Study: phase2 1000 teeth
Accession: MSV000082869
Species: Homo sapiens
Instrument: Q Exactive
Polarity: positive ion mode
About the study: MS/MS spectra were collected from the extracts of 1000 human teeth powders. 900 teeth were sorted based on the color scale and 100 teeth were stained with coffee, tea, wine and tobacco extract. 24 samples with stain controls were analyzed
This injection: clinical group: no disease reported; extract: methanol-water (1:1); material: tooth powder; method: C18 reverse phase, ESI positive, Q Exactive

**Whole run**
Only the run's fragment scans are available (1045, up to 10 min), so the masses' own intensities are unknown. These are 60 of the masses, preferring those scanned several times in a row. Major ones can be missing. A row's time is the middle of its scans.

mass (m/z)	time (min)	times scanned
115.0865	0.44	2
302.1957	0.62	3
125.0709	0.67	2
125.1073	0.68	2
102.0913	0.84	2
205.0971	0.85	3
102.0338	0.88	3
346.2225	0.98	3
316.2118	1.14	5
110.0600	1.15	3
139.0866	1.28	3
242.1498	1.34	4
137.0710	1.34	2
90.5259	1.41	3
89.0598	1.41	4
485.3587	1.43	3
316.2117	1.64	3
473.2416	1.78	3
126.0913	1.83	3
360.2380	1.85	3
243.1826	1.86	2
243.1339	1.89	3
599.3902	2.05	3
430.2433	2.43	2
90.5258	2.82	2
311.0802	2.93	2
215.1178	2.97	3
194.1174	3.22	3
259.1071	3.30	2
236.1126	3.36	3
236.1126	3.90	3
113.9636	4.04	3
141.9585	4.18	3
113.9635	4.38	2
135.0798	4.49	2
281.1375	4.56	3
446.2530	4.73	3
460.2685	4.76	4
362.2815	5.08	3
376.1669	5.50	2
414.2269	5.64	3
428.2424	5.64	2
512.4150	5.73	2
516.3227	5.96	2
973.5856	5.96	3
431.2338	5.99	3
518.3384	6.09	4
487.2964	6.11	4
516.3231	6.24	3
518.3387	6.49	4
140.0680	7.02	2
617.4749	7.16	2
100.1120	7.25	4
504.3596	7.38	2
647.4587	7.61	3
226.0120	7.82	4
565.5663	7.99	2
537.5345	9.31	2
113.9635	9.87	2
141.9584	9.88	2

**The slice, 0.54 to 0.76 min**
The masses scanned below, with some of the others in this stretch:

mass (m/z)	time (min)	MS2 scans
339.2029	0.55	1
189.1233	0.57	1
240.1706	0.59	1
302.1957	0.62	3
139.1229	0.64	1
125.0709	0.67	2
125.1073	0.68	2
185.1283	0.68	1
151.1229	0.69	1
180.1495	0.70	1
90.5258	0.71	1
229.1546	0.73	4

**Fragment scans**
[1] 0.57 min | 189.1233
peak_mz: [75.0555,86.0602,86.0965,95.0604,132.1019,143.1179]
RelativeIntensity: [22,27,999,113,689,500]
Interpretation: C8H17N2O3+; most likely C8H16N2O3 as [M+H]+. No structure assigned. Estimated probability 0.97.
Possible structures for C8H16N2O3 [M+H]+ (probability): 16% Gly-Ile, CCC(C)C(NC(=O)CN)C(=O)O; 12% Gly-Leu, CC(C)CC(NC(=O)CN)C(=O)O; 72% other

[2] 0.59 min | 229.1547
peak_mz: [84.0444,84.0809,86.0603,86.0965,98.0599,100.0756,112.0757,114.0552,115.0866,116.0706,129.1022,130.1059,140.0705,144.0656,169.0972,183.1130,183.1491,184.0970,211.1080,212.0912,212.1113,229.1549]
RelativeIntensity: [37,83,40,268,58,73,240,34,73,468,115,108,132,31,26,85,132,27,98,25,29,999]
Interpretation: C11H21N2O3+; most likely C11H20N2O3 as [M+H]+. No structure assigned. Estimated probability 0.94. Class: Carboxylic acids and derivatives.
Possible structures for C11H20N2O3 [M+H]+ (probability): 5% Leucylproline, CC(C)CC(N)C(=O)N1CCCC1C(=O)O; 4% Pro-ile, CCC(C)C(NC(=O)C1CCCN1)C(=O)O; 4% H-Ile-Pro-OH, CCC(C)C(N)C(=O)N1CCCC1C(=O)O; 87% other

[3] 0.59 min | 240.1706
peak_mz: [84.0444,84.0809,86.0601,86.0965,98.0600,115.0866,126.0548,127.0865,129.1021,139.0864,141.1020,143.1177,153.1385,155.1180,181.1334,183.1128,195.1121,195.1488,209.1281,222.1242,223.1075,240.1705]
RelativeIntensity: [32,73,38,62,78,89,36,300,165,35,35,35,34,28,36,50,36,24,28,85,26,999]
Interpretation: Ion formula probably C12H22N3O2+. Estimated probability 0.77.

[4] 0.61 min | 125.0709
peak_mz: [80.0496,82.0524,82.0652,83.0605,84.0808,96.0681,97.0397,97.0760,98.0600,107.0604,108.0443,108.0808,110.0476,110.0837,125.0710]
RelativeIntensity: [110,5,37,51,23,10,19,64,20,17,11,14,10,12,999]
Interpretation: Assigned ions: 97.0760 C5H9N2+, 83.0605 C4H7N2+, 82.0652 C5H8N+, 80.0496 C5H6N+. C6H9N2O+; most likely C6H8N2O as [M+H]+. No structure assigned. Estimated probability 0.96.

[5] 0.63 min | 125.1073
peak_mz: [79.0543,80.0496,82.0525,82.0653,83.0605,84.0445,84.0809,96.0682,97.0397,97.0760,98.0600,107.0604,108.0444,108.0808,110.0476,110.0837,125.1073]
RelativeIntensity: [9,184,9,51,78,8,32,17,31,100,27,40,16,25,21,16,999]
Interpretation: Fragments: 108.0808 C7H10N+, 97.0760 C5H9N2+, 84.0809 C5H10N+, 83.0605 C4H7N2+, 82.0653 C5H8N+, 80.0496 C5H6N+. Composition C7H13N2+; not identified further. Estimated probability 1.00.

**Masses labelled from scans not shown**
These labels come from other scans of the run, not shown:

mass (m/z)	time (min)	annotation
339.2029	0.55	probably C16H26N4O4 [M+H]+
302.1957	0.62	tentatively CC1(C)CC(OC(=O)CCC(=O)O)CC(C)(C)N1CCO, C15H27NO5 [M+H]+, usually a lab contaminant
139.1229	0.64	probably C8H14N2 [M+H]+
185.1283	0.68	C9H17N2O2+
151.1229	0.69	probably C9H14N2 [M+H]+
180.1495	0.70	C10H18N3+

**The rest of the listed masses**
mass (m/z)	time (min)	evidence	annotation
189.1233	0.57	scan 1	probably C8H16N2O3 [M+H]+
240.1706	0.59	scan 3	tentatively C12H22N3O2+
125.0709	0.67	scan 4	probably C6H8N2O [M+H]+
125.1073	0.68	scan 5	C7H13N2+
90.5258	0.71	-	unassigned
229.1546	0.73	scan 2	probably C11H20N2O3 [M+H]+